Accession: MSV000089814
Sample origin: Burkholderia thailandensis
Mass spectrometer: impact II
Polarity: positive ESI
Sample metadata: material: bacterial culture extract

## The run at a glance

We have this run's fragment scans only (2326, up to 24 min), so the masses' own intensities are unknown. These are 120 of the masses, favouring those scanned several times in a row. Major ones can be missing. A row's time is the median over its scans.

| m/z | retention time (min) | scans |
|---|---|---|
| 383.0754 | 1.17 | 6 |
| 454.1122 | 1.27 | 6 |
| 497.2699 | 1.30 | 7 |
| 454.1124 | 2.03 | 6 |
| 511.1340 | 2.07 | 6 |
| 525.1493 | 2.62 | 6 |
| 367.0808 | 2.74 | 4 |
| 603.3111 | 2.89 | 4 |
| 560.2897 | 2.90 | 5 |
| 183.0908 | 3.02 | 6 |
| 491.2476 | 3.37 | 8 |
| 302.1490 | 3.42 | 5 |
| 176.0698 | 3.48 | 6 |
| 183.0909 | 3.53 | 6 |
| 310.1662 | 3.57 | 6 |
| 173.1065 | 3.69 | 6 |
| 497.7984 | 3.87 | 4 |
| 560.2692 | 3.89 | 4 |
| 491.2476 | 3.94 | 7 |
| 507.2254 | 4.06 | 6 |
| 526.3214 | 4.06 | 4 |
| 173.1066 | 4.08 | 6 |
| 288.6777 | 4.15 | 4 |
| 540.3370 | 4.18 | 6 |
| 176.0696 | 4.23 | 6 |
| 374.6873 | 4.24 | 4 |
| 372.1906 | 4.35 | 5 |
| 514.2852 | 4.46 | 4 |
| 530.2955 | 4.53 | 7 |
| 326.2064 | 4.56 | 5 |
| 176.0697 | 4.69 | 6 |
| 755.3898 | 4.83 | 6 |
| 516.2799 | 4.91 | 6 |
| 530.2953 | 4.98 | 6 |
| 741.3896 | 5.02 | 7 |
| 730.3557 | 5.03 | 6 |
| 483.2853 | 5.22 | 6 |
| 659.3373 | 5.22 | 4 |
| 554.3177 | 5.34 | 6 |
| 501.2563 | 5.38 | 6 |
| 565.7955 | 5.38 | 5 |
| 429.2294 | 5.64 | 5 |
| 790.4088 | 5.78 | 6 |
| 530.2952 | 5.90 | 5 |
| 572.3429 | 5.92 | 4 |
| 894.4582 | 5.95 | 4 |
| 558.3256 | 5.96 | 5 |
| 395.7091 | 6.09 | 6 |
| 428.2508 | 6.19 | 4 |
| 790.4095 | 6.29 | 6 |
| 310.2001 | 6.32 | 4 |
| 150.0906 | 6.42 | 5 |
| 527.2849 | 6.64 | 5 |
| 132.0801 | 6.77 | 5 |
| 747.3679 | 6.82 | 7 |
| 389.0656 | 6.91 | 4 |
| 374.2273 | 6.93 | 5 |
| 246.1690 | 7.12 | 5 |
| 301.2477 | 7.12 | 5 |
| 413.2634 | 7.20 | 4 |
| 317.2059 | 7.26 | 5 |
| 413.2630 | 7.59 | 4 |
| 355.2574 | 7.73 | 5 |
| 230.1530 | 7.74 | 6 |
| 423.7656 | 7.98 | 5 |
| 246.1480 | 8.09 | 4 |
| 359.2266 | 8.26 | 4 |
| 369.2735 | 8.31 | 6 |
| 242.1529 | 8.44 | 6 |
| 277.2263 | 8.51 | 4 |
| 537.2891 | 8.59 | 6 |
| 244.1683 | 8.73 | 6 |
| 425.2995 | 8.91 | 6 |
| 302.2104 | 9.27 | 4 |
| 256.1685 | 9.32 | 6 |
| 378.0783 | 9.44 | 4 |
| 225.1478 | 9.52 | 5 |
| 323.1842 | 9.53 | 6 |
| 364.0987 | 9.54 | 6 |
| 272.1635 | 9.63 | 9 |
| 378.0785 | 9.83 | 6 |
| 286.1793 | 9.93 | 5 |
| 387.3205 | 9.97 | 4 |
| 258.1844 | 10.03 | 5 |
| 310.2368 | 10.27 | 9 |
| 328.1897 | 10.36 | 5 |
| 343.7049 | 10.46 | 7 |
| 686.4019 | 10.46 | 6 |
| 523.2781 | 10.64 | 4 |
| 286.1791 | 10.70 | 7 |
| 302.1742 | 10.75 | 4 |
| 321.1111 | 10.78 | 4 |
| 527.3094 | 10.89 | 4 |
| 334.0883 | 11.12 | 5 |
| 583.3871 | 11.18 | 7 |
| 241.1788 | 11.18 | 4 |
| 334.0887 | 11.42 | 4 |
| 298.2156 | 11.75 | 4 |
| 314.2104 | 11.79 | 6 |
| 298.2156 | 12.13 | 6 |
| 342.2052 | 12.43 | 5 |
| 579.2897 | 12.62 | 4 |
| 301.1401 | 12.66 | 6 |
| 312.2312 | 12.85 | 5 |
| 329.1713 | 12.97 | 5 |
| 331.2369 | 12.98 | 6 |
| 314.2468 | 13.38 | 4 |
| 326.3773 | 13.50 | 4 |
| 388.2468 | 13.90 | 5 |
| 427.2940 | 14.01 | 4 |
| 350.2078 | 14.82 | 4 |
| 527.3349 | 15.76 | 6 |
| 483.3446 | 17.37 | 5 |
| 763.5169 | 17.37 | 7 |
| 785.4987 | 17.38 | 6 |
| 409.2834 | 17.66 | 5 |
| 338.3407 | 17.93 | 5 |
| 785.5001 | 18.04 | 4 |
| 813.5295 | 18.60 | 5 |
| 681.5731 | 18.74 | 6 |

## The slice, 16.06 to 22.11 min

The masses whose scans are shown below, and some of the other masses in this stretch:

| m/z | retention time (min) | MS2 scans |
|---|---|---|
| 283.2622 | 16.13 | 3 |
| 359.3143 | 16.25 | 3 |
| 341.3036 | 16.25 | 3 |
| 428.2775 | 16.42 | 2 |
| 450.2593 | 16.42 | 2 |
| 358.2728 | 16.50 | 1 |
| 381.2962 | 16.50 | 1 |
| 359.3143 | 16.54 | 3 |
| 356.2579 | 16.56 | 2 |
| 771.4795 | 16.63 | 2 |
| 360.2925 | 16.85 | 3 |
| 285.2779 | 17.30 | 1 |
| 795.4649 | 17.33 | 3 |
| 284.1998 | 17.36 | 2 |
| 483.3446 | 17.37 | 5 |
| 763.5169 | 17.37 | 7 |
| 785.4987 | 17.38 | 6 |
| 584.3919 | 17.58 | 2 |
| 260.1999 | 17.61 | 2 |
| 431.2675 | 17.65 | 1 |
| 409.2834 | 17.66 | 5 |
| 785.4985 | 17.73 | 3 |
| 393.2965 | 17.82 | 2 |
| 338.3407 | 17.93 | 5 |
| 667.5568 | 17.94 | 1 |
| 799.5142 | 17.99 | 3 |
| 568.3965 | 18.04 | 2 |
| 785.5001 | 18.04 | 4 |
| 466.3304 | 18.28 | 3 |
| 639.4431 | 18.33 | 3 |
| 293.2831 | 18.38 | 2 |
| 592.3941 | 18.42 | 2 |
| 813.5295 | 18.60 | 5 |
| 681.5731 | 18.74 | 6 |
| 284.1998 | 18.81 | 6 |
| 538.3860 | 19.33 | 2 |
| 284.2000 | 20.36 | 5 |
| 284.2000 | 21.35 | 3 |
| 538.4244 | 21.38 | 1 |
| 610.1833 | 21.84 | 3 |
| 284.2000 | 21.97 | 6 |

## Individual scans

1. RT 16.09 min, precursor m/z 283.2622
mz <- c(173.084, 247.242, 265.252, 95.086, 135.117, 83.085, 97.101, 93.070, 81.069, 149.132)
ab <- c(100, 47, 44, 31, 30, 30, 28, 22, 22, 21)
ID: Ion C18H35O2+, likely [M+H]+ of C18H34O2; structure open.
Annotated peaks: m/z 81.069 C6H9+ | m/z 83.085 C6H11+ | m/z 93.070 C7H9+ | m/z 95.086 C7H11+ | m/z 97.101 C7H13+ | m/z 135.117 C10H15+ | m/z 149.132 C11H17+ | m/z 247.242 C18H31+ loss of 2 H2O | m/z 265.252 C18H33O+ loss of H2O

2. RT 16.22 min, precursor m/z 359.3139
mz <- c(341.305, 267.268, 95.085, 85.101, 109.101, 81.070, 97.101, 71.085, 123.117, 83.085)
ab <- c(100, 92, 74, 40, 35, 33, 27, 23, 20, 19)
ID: Level 3: C21H42O4 | [M+H]+ | MG 18:0 or isomer. Class: monoacylglycerol.
Annotated peaks: m/z 71.085 C5H11+ | m/z 81.070 C6H9+ | m/z 83.085 C6H11+ | m/z 85.101 C6H13+ | m/z 95.085 C7H11+ | m/z 97.101 C7H13+ | m/z 109.101 C8H13+ | m/z 123.117 C9H15+ | m/z 267.268 C18H35O+ loss of C3H8O3 | m/z 341.305 C21H41O3+ loss of H2O

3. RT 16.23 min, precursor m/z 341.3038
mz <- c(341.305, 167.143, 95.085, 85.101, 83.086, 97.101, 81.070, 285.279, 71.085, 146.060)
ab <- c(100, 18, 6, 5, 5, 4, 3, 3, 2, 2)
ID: Appears at about the same time as scan 2, and together they fit one molecule, C21H42O4, as [M+H]+ there and [M+H-H2O]+ here. So this ion is probably C21H41O3+.
Annotated peaks: m/z 71.085 C5H11+ | m/z 81.070 C6H9+ | m/z 83.086 C6H11+ | m/z 85.101 C6H13+ | m/z 95.085 C7H11+ | m/z 97.101 C7H13+ | m/z 167.143 C11H19O+ | m/z 285.279 C18H37O2+ loss of C3H4O | m/z 341.305 C21H41O3+ (precursor)

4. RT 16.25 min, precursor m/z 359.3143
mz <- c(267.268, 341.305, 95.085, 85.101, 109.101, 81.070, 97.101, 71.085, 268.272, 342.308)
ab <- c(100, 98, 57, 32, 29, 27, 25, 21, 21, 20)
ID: [M+H]+ of C21H42O4. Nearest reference: MG 18:0; the fit is partial. Class: monoacylglycerol.
Annotated peaks: m/z 71.085 C5H11+ | m/z 81.070 C6H9+ | m/z 85.101 C6H13+ | m/z 95.085 C7H11+ | m/z 97.101 C7H13+ | m/z 109.101 C8H13+ | m/z 267.268 C18H35O+ loss of C3H8O3 | m/z 341.305 C21H41O3+ loss of H2O

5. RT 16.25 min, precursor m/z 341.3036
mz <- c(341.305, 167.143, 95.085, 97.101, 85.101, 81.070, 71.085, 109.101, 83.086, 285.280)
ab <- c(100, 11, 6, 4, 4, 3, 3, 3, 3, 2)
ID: Comes out with scan 2, and together they fit one molecule, C21H42O4, as [M+H]+ there and [M+H-H2O]+ here. The ion is then C21H41O3+.
Annotated peaks: m/z 71.085 C5H11+ | m/z 81.070 C6H9+ | m/z 83.086 C6H11+ | m/z 85.101 C6H13+ | m/z 95.085 C7H11+ | m/z 97.101 C7H13+ | m/z 109.101 C8H13+ | m/z 167.143 C11H19O+ | m/z 341.305 C21H41O3+ (precursor)

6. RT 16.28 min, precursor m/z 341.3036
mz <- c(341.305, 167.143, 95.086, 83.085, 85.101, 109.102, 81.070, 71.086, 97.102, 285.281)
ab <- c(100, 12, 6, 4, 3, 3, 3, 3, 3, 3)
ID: Comes out with scan 2, and together they fit one molecule, C21H42O4, as [M+H]+ there and [M+H-H2O]+ here. So this ion is probably C21H41O3+.
Annotated peaks: m/z 71.086 C5H11+ | m/z 81.070 C6H9+ | m/z 83.085 C6H11+ | m/z 85.101 C6H13+ | m/z 95.086 C7H11+ | m/z 97.102 C7H13+ | m/z 109.102 C8H13+ | m/z 167.143 C11H19O+ | m/z 341.305 C21H41O3+ (precursor)

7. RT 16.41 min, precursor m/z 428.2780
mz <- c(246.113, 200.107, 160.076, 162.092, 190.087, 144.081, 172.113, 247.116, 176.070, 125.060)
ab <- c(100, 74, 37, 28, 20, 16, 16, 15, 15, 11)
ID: Low-mass fragments fit 144.081 C10H10N+, 125.060 C7H9O2+.

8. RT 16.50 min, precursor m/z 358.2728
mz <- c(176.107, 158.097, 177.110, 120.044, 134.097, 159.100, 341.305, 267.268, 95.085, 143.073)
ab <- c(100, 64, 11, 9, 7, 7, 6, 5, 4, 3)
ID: Ion formula probably C23H36NO2+.
Annotated peaks: m/z 120.044 C7H6NO+ | m/z 134.097 C9H12N+ | m/z 158.097 C11H12N+ | m/z 176.107 C11H14NO+

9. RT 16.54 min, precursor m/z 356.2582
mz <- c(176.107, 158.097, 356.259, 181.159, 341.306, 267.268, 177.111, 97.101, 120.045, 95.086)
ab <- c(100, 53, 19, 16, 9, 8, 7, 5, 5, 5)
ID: Ion formula probably C23H34NO2+.
Annotated peaks: m/z 95.086 C7H11+ | m/z 97.101 C7H13+ | m/z 120.045 C7H6NO+ | m/z 158.097 C11H12N+ | m/z 176.107 C11H14NO+ | m/z 181.159 C12H21O+ | m/z 356.259 C23H34NO2+ (precursor)

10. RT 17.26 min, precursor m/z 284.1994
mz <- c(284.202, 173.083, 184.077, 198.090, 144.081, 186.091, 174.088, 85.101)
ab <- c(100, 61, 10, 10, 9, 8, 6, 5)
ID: [M+H]+ of C19H25NO; best candidate, uncertain: 3-methyl-2-[(E)-non-2-enyl]-1H-quinolin-4-one, CCCCCCC=CCc1[nH]c2ccccc2c(=O)c1C. Class: Quinolines and derivatives.
Chance of each structure for C19H25NO [M+H]+: 3-methyl-2-[(E)-non-2-enyl]-1H-quinolin-4-one, CCCCCCC=CCc1[nH]c2ccccc2c(=O)c1C: 61% | 2-methyl-3-[(Z)-non-2-enyl]-1H-quinolin-4-one, CCCCCCC=CCc1c(C)[nH]c2ccccc2c1=O: 6% | something else: 33%
Annotated peaks: m/z 85.101 C6H13+ | m/z 144.081 C10H10N+ | m/z 173.083 C11H11NO+• | m/z 186.091 C12H12NO+ loss of C7H14 | m/z 198.090 C13H12NO+ loss of C6H14 | m/z 284.202 C19H26NO+ (precursor)

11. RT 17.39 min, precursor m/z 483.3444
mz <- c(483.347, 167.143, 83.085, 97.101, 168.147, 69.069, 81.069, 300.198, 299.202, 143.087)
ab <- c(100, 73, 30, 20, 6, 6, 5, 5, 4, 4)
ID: Ion formula probably C31H47O4+.
Annotated peaks: m/z 69.069 C5H9+ | m/z 81.069 C6H9+ | m/z 83.085 C6H11+ | m/z 97.101 C7H13+ | m/z 167.143 C11H19O+ | m/z 483.347 C31H47O4+ (precursor)

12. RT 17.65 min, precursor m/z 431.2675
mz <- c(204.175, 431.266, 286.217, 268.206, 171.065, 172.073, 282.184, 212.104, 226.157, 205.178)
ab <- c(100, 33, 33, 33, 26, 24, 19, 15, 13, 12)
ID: Ion formula probably C28H35N2O2+.
Annotated peaks: m/z 204.175 C14H22N+ | m/z 268.206 C19H26N+ | m/z 286.217 C19H28NO+ | m/z 431.266 C28H35N2O2+ (precursor)

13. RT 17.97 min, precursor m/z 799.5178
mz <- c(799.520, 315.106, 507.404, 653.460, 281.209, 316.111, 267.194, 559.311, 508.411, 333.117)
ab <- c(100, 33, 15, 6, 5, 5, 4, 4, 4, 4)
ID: Ion C41H76NaO13+, likely [M+Na]+ of C41H76O13; structure open.

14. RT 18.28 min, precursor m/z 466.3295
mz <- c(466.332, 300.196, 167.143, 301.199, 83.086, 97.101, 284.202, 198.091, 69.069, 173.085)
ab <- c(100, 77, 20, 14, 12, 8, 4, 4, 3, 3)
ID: Ion formula probably C30H44NO3+.
Annotated peaks: m/z 69.069 C5H9+ | m/z 83.086 C6H11+ | m/z 97.101 C7H13+ | m/z 167.143 C11H19O+ | m/z 198.091 C13H12NO+ | m/z 284.202 C19H26NO+ | m/z 300.196 C19H26NO2+ | m/z 466.332 C30H44NO3+ (precursor)

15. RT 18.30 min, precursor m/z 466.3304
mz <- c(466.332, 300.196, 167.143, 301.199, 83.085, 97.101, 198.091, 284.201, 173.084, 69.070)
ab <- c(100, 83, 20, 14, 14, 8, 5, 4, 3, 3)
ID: Ion formula probably C30H44NO3+.
Annotated peaks: m/z 83.085 C6H11+ | m/z 97.101 C7H13+ | m/z 167.143 C11H19O+ | m/z 198.091 C13H12NO+ | m/z 284.201 C19H26NO+ | m/z 300.196 C19H26NO2+ | m/z 466.332 C30H44NO3+ (precursor)

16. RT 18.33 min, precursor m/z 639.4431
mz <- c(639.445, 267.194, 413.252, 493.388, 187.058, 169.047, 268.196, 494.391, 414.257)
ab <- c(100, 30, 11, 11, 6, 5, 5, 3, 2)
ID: [M+Na]+ of C34H64O9; a weak lead is CCCCCCCCCCCC(CC(=O)O)OC(=O)CC(CCCCCCCCCCC)OC1OC(C)C(O)C(O)C1O or something close to it. Class: Fatty Acyls.
Annotated peaks: m/z 169.047 C6H10NaO4+ | m/z 187.058 C6H12NaO5+ | m/z 267.194 C14H28NaO3+ | m/z 639.445 C34H64NaO9+ (precursor)

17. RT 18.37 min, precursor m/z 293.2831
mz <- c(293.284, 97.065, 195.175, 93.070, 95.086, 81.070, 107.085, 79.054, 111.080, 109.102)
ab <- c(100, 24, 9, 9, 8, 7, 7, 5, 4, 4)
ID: Ion C20H37O+, likely [M+H]+ of C20H36O; structure open.
Annotated peaks: m/z 79.054 C6H7+ | m/z 81.070 C6H9+ | m/z 93.070 C7H9+ | m/z 95.086 C7H11+ | m/z 97.065 C6H9O+ | m/z 107.085 C8H11+ | m/z 109.102 C8H13+ | m/z 111.080 C7H11O+ | m/z 293.284 C20H37O+ (precursor)

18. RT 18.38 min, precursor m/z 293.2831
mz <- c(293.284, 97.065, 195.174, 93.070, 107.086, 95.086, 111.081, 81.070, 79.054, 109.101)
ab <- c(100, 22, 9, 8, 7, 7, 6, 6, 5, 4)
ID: Ion C20H37O+, likely [M+H]+ of C20H36O; structure open.
Annotated peaks: m/z 79.054 C6H7+ | m/z 81.070 C6H9+ | m/z 93.070 C7H9+ | m/z 95.086 C7H11+ | m/z 97.065 C6H9O+ | m/z 107.086 C8H11+ | m/z 109.101 C8H13+ | m/z 111.081 C7H11O+ | m/z 195.174 C13H23O+ loss of C7H14 | m/z 293.284 C20H37O+ (precursor)

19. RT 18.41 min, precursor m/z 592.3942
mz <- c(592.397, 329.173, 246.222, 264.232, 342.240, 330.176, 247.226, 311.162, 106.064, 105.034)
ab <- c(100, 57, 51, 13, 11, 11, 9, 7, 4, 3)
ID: Candidate ion formulas, none certain: C30H59NO8P+ 0.65. The first would be C30H58NO8P as [M+H]+. Assuming C30H59NO8P+: fragment formulas: 342.240 C15H37NO5P+, 329.173 C13H30O7P+, 311.162 C13H28O6P+, 264.232 C17H30NO+, 246.222 C17H28N+, 106.064 C7H8N+, 105.034 C7H5O+.

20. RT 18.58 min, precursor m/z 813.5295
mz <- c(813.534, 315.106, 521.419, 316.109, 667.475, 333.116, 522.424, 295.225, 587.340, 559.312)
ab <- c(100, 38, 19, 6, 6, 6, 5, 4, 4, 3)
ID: Ion C42H78NaO13+, likely [M+Na]+ of C42H78O13; structure open.

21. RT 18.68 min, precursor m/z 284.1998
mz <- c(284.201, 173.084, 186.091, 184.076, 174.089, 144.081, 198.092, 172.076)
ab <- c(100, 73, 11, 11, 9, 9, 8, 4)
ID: [M+H]+ of C19H25NO; best candidate, uncertain: 3-methyl-2-[(E)-non-2-enyl]-1H-quinolin-4-one, CCCCCCC=CCc1[nH]c2ccccc2c(=O)c1C. Class: Quinolines and derivatives.
Chance of each structure for C19H25NO [M+H]+: 3-methyl-2-[(E)-non-2-enyl]-1H-quinolin-4-one, CCCCCCC=CCc1[nH]c2ccccc2c(=O)c1C: 62% | 2-methyl-3-[(Z)-non-2-enyl]-1H-quinolin-4-one, CCCCCCC=CCc1c(C)[nH]c2ccccc2c1=O: 6% | something else: 32%
Annotated peaks: m/z 144.081 C10H10N+ | m/z 172.076 C11H10NO+ | m/z 173.084 C11H11NO+• | m/z 184.076 C12H10NO+ | m/z 186.091 C12H12NO+ loss of C7H14 | m/z 198.092 C13H12NO+ loss of C6H14 | m/z 284.201 C19H26NO+ (precursor)

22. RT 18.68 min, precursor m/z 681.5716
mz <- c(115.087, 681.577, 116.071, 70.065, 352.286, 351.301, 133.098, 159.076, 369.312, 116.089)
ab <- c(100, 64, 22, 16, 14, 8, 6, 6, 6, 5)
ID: [M+H]+ of C40H76N2O6; a weak lead is CCCCCCCCCCCCCC(CC(=O)NC(CCCN)C(=O)O)OC(=O)CC(O)CCCCCCCC1CC1CCCCCC or something close to it. Class: Carboxylic acids and derivatives.
Annotated peaks: m/z 70.065 C4H8N+ | m/z 115.087 C5H11N2O+ | m/z 116.071 C5H10NO2+ | m/z 133.098 C5H13N2O2+ | m/z 159.076 C6H11N2O3+ | m/z 351.301 C21H39N2O2+ | m/z 352.286 C24H36N2+• | m/z 369.312 C21H41N2O3+ | m/z 681.577 C40H77N2O6+ (precursor)

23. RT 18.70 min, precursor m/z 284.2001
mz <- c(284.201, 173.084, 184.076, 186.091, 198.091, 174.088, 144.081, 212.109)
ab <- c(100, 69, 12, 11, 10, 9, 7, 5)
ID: [M+H]+ of C19H25NO; best candidate, uncertain: 3-methyl-2-[(E)-non-2-enyl]-1H-quinolin-4-one, CCCCCCC=CCc1[nH]c2ccccc2c(=O)c1C. Class: Quinolines and derivatives.
Chance of each structure for C19H25NO [M+H]+: 3-methyl-2-[(E)-non-2-enyl]-1H-quinolin-4-one, CCCCCCC=CCc1[nH]c2ccccc2c(=O)c1C: 61% | 2-methyl-3-[(Z)-non-2-enyl]-1H-quinolin-4-one, CCCCCCC=CCc1c(C)[nH]c2ccccc2c1=O: 6% | something else: 33%
Annotated peaks: m/z 144.081 C10H10N+ | m/z 173.084 C11H11NO+• | m/z 184.076 C12H10NO+ | m/z 186.091 C12H12NO+ loss of C7H14 | m/z 198.091 C13H12NO+ loss of C6H14 | m/z 284.201 C19H26NO+ (precursor)

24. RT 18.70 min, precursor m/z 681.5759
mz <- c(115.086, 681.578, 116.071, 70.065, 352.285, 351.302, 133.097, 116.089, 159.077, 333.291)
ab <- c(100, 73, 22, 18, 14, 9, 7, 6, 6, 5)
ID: [M+H]+ of C40H76N2O6; a weak lead is CCCCCCCCCCCCCC(CC(=O)NC(CCCN)C(=O)O)OC(=O)CC(O)CCCCCCCC1CC1CCCCCC or something close to it. Class: Carboxylic acids and derivatives.
Annotated peaks: m/z 70.065 C4H8N+ | m/z 115.086 C5H11N2O+ | m/z 116.071 C5H10NO2+ | m/z 133.097 C5H13N2O2+ | m/z 159.077 C6H11N2O3+ | m/z 352.285 C21H38NO3+ | m/z 681.578 C40H77N2O6+ (precursor)

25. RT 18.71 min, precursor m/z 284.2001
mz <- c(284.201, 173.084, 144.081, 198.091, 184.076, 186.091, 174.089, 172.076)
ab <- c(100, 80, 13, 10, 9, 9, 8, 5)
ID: [M+H]+ of C19H25NO; best candidate, uncertain: 3-methyl-2-[(E)-non-2-enyl]-1H-quinolin-4-one, CCCCCCC=CCc1[nH]c2ccccc2c(=O)c1C. Class: Quinolines and derivatives.
Chance of each structure for C19H25NO [M+H]+: 3-methyl-2-[(E)-non-2-enyl]-1H-quinolin-4-one, CCCCCCC=CCc1[nH]c2ccccc2c(=O)c1C: 61% | 2-methyl-3-[(Z)-non-2-enyl]-1H-quinolin-4-one, CCCCCCC=CCc1c(C)[nH]c2ccccc2c1=O: 6% | something else: 33%
Annotated peaks: m/z 144.081 C10H10N+ | m/z 172.076 C11H10NO+ | m/z 173.084 C11H11NO+• | m/z 184.076 C12H10NO+ | m/z 186.091 C12H12NO+ loss of C7H14 | m/z 198.091 C13H12NO+ loss of C6H14 | m/z 284.201 C19H26NO+ (precursor)

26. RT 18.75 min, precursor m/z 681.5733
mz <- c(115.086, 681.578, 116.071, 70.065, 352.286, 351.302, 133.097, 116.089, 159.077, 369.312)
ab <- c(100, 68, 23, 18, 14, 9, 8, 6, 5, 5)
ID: [M+H]+ of C40H76N2O6; a weak lead is CCCCCCCCCCCCCC(CC(=O)NC(CCCN)C(=O)O)OC(=O)CC(O)CCCCCCCC1CC1CCCCCC or something close to it. Class: Carboxylic acids and derivatives.
Annotated peaks: m/z 70.065 C4H8N+ | m/z 115.086 C5H11N2O+ | m/z 116.071 C5H10NO2+ | m/z 133.097 C5H13N2O2+ | m/z 159.077 C6H11N2O3+ | m/z 369.312 C21H41N2O3+ | m/z 681.578 C40H77N2O6+ (precursor)

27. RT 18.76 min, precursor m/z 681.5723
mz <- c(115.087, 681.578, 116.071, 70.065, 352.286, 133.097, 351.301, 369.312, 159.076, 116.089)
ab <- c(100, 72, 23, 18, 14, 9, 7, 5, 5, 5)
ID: [M+H]+ of C40H76N2O6; a weak lead is CCCCCCCCCCCCCC(CC(=O)NC(CCCN)C(=O)O)OC(=O)CC(O)CCCCCCCC1CC1CCCCCC or something close to it. Class: Carboxylic acids and derivatives.
Annotated peaks: m/z 70.065 C4H8N+ | m/z 115.087 C5H11N2O+ | m/z 116.071 C5H10NO2+ | m/z 133.097 C5H13N2O2+ | m/z 159.076 C6H11N2O3+ | m/z 351.301 C21H39N2O2+ | m/z 352.286 C24H36N2+• | m/z 369.312 C21H41N2O3+ | m/z 681.578 C40H77N2O6+ (precursor)

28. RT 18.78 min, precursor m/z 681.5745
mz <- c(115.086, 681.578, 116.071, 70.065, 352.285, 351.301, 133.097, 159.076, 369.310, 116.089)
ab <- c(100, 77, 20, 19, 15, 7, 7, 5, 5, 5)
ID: [M+H]+ of C40H76N2O6; a weak lead is CCCCCCCCCCCCCC(CC(=O)NC(CCCN)C(=O)O)OC(=O)CC(O)CCCCCCCC1CC1CCCCCC or something close to it. Class: Carboxylic acids and derivatives.
Annotated peaks: m/z 70.065 C4H8N+ | m/z 115.086 C5H11N2O+ | m/z 116.071 C5H10NO2+ | m/z 133.097 C5H13N2O2+ | m/z 159.076 C6H11N2O3+ | m/z 351.301 C21H39N2O2+ | m/z 352.285 C21H38NO3+ | m/z 369.310 C21H41N2O3+ | m/z 681.578 C40H77N2O6+ (precursor)

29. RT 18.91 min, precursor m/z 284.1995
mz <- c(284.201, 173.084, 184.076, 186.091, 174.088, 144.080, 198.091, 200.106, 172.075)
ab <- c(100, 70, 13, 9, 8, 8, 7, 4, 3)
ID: [M+H]+ of C19H25NO; best candidate, uncertain: 3-methyl-2-[(E)-non-2-enyl]-1H-quinolin-4-one, CCCCCCC=CCc1[nH]c2ccccc2c(=O)c1C. Class: Quinolines and derivatives.
Chance of each structure for C19H25NO [M+H]+: 3-methyl-2-[(E)-non-2-enyl]-1H-quinolin-4-one, CCCCCCC=CCc1[nH]c2ccccc2c(=O)c1C: 62% | 2-methyl-3-[(Z)-non-2-enyl]-1H-quinolin-4-one, CCCCCCC=CCc1c(C)[nH]c2ccccc2c1=O: 6% | something else: 32%
Annotated peaks: m/z 144.080 C10H10N+ | m/z 172.075 C11H10NO+ | m/z 173.084 C11H11NO+• | m/z 184.076 C12H10NO+ | m/z 186.091 C12H12NO+ loss of C7H14 | m/z 198.091 C13H12NO+ loss of C6H14 | m/z 200.106 C13H14NO+ loss of C6H12 | m/z 284.201 C19H26NO+ (precursor)

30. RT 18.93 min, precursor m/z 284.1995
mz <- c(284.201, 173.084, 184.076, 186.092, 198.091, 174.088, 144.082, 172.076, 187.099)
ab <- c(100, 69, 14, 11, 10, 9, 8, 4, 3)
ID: [M+H]+ of C19H25NO; best candidate, uncertain: 3-methyl-2-[(E)-non-2-enyl]-1H-quinolin-4-one, CCCCCCC=CCc1[nH]c2ccccc2c(=O)c1C. Class: Quinolines and derivatives.
Chance of each structure for C19H25NO [M+H]+: 3-methyl-2-[(E)-non-2-enyl]-1H-quinolin-4-one, CCCCCCC=CCc1[nH]c2ccccc2c(=O)c1C: 62% | 2-methyl-3-[(Z)-non-2-enyl]-1H-quinolin-4-one, CCCCCCC=CCc1c(C)[nH]c2ccccc2c1=O: 6% | something else: 32%
Annotated peaks: m/z 172.076 C11H10NO+ | m/z 173.084 C11H11NO+• | m/z 184.076 C12H10NO+ | m/z 198.091 C13H12NO+ loss of C6H14 | m/z 284.201 C19H26NO+ (precursor)

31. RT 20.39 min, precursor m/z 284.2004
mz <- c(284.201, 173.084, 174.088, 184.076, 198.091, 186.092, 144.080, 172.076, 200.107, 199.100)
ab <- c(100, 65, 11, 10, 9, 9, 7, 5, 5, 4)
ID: [M+H]+ of C19H25NO; best candidate, uncertain: 3-methyl-2-[(E)-non-2-enyl]-1H-quinolin-4-one, CCCCCCC=CCc1[nH]c2ccccc2c(=O)c1C. Class: Quinolines and derivatives.
Chance of each structure for C19H25NO [M+H]+: 3-methyl-2-[(E)-non-2-enyl]-1H-quinolin-4-one, CCCCCCC=CCc1[nH]c2ccccc2c(=O)c1C: 62% | 2-methyl-3-[(Z)-non-2-enyl]-1H-quinolin-4-one, CCCCCCC=CCc1c(C)[nH]c2ccccc2c1=O: 6% | something else: 32%
Annotated peaks: m/z 144.080 C10H10N+ | m/z 172.076 C11H10NO+ | m/z 173.084 C11H11NO+• | m/z 184.076 C12H10NO+ | m/z 186.092 C12H12NO+ loss of C7H14 | m/z 198.091 C13H12NO+ loss of C6H14 | m/z 200.107 C13H14NO+ loss of C6H12 | m/z 284.201 C19H26NO+ (precursor)

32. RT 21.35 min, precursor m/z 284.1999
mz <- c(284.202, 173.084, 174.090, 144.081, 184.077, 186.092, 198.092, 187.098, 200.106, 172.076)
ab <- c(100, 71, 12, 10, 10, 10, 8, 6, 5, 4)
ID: Ion formula probably C19H26NO+. The call may need more than this one scan.
Chance of each structure for C19H25NO [M+H]+: 3-methyl-2-[(E)-non-2-enyl]-1H-quinolin-4-one, CCCCCCC=CCc1[nH]c2ccccc2c(=O)c1C: 30% | something else: 70%
Annotated peaks: m/z 144.081 C10H10N+ | m/z 172.076 C11H10NO+ | m/z 173.084 C11H11NO+• | m/z 186.092 C12H12NO+ loss of C7H14 | m/z 200.106 C13H14NO+ loss of C6H12 | m/z 284.202 C19H26NO+ (precursor)

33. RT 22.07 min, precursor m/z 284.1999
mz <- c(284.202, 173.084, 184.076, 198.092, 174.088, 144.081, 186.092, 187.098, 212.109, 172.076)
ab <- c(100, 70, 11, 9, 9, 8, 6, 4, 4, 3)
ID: [M+H]+ of C19H25NO; best candidate, uncertain: 3-methyl-2-[(E)-non-2-enyl]-1H-quinolin-4-one, CCCCCCC=CCc1[nH]c2ccccc2c(=O)c1C. Class: Quinolines and derivatives.
Chance of each structure for C19H25NO [M+H]+: 3-methyl-2-[(E)-non-2-enyl]-1H-quinolin-4-one, CCCCCCC=CCc1[nH]c2ccccc2c(=O)c1C: 62% | 2-methyl-3-[(Z)-non-2-enyl]-1H-quinolin-4-one, CCCCCCC=CCc1c(C)[nH]c2ccccc2c1=O: 6% | something else: 32%
Annotated peaks: m/z 144.081 C10H10N+ | m/z 172.076 C11H10NO+ | m/z 173.084 C11H11NO+• | m/z 184.076 C12H10NO+ | m/z 198.092 C13H12NO+ loss of C6H14 | m/z 284.202 C19H26NO+ (precursor)

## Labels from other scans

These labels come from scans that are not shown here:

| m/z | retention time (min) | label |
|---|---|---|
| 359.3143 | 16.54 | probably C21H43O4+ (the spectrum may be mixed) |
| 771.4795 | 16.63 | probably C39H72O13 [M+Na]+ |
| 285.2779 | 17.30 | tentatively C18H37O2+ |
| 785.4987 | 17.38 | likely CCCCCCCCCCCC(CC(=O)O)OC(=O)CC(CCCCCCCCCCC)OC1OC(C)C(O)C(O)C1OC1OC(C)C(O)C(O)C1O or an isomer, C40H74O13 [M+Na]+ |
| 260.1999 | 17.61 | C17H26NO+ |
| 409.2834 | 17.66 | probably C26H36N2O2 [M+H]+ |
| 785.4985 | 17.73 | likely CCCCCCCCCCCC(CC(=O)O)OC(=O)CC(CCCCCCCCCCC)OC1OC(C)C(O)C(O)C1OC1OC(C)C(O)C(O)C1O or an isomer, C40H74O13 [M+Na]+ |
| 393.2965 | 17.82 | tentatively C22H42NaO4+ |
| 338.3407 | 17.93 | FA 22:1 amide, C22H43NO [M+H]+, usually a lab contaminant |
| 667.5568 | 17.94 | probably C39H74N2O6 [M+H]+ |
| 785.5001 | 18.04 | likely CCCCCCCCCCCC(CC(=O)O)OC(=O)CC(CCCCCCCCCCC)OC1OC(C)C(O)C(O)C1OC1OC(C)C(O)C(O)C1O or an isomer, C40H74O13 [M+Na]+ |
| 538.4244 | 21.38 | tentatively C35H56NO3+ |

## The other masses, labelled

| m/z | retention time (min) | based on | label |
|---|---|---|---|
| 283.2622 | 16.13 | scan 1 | probably C18H34O2 [M+H]+ |
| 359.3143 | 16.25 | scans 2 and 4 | tentatively MG 18:0 or an isomer, C21H42O4 [M+H]+ |
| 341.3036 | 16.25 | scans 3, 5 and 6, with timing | probably [M+H-H2O]+ of the molecule that gives 359.3143 (tentatively MG 18:0 or an isomer) |
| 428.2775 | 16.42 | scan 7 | no label |
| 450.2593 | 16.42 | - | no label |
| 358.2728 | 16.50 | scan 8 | tentatively C23H36NO2+ |
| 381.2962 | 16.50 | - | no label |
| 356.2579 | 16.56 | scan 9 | tentatively C23H34NO2+ |
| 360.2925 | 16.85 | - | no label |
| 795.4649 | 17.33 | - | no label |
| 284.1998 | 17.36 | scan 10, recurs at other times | tentatively 3-methyl-2-[(E)-non-2-enyl]-1H-quinolin-4-one, C19H25NO [M+H]+ (perhaps background, or a peak's tail) |
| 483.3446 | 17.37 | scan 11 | tentatively C31H47O4+ |
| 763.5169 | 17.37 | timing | probably [M+H]+ of the molecule that gives 785.4987 (C40H74O13) |
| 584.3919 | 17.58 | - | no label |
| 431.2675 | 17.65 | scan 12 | tentatively C28H35N2O2+ |
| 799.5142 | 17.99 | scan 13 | probably C41H76O13 [M+Na]+ |
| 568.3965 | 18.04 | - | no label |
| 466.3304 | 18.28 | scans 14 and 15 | tentatively C30H44NO3+ |
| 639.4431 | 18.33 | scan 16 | tentatively CCCCCCCCCCCC(CC(=O)O)OC(=O)CC(CCCCCCCCCCC)OC1OC(C)C(O)C(O)C1O or an isomer, C34H64O9 [M+Na]+ |
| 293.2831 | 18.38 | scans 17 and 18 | probably C20H36O [M+H]+ |
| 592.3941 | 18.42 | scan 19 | no label |
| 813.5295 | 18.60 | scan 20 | probably C42H78O13 [M+Na]+ |
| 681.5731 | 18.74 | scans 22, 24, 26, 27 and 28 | tentatively CCCCCCCCCCCCCC(CC(=O)NC(CCCN)C(=O)O)OC(=O)CC(O)CCCCCCCC1CC1CCCCCC or an isomer, C40H76N2O6 [M+H]+ |
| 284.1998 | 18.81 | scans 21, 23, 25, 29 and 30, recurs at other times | tentatively 3-methyl-2-[(E)-non-2-enyl]-1H-quinolin-4-one, C19H25NO [M+H]+ (perhaps background, or a peak's tail) |
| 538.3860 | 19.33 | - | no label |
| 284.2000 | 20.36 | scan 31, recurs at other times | tentatively 3-methyl-2-[(E)-non-2-enyl]-1H-quinolin-4-one, C19H25NO [M+H]+ (perhaps background, or a peak's tail) |
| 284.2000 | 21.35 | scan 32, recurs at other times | tentatively C19H26NO+ (perhaps background, or a peak's tail) |
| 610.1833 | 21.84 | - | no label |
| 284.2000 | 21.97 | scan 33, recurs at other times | tentatively 3-methyl-2-[(E)-non-2-enyl]-1H-quinolin-4-one, C19H25NO [M+H]+ (perhaps background, or a peak's tail) |

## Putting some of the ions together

- At 16.25 min, 2 masses probably come from one molecule, tentatively MG 18:0 or an isomer (C21H42O4): 359.3143 [M+H]+ and 341.3036 [M+H-H2O]+.
- At 17.38 min, 2 masses probably come from one molecule, likely CCCCCCCCCCCC(CC(=O)O)OC(=O)CC(CCCCCCCCCCC)OC1OC(C)C(O)C(O)C1OC1OC(C)C(O)C(O)C1O or an isomer (C40H74O13): 785.4987 [M+Na]+ and 763.5169 [M+H]+.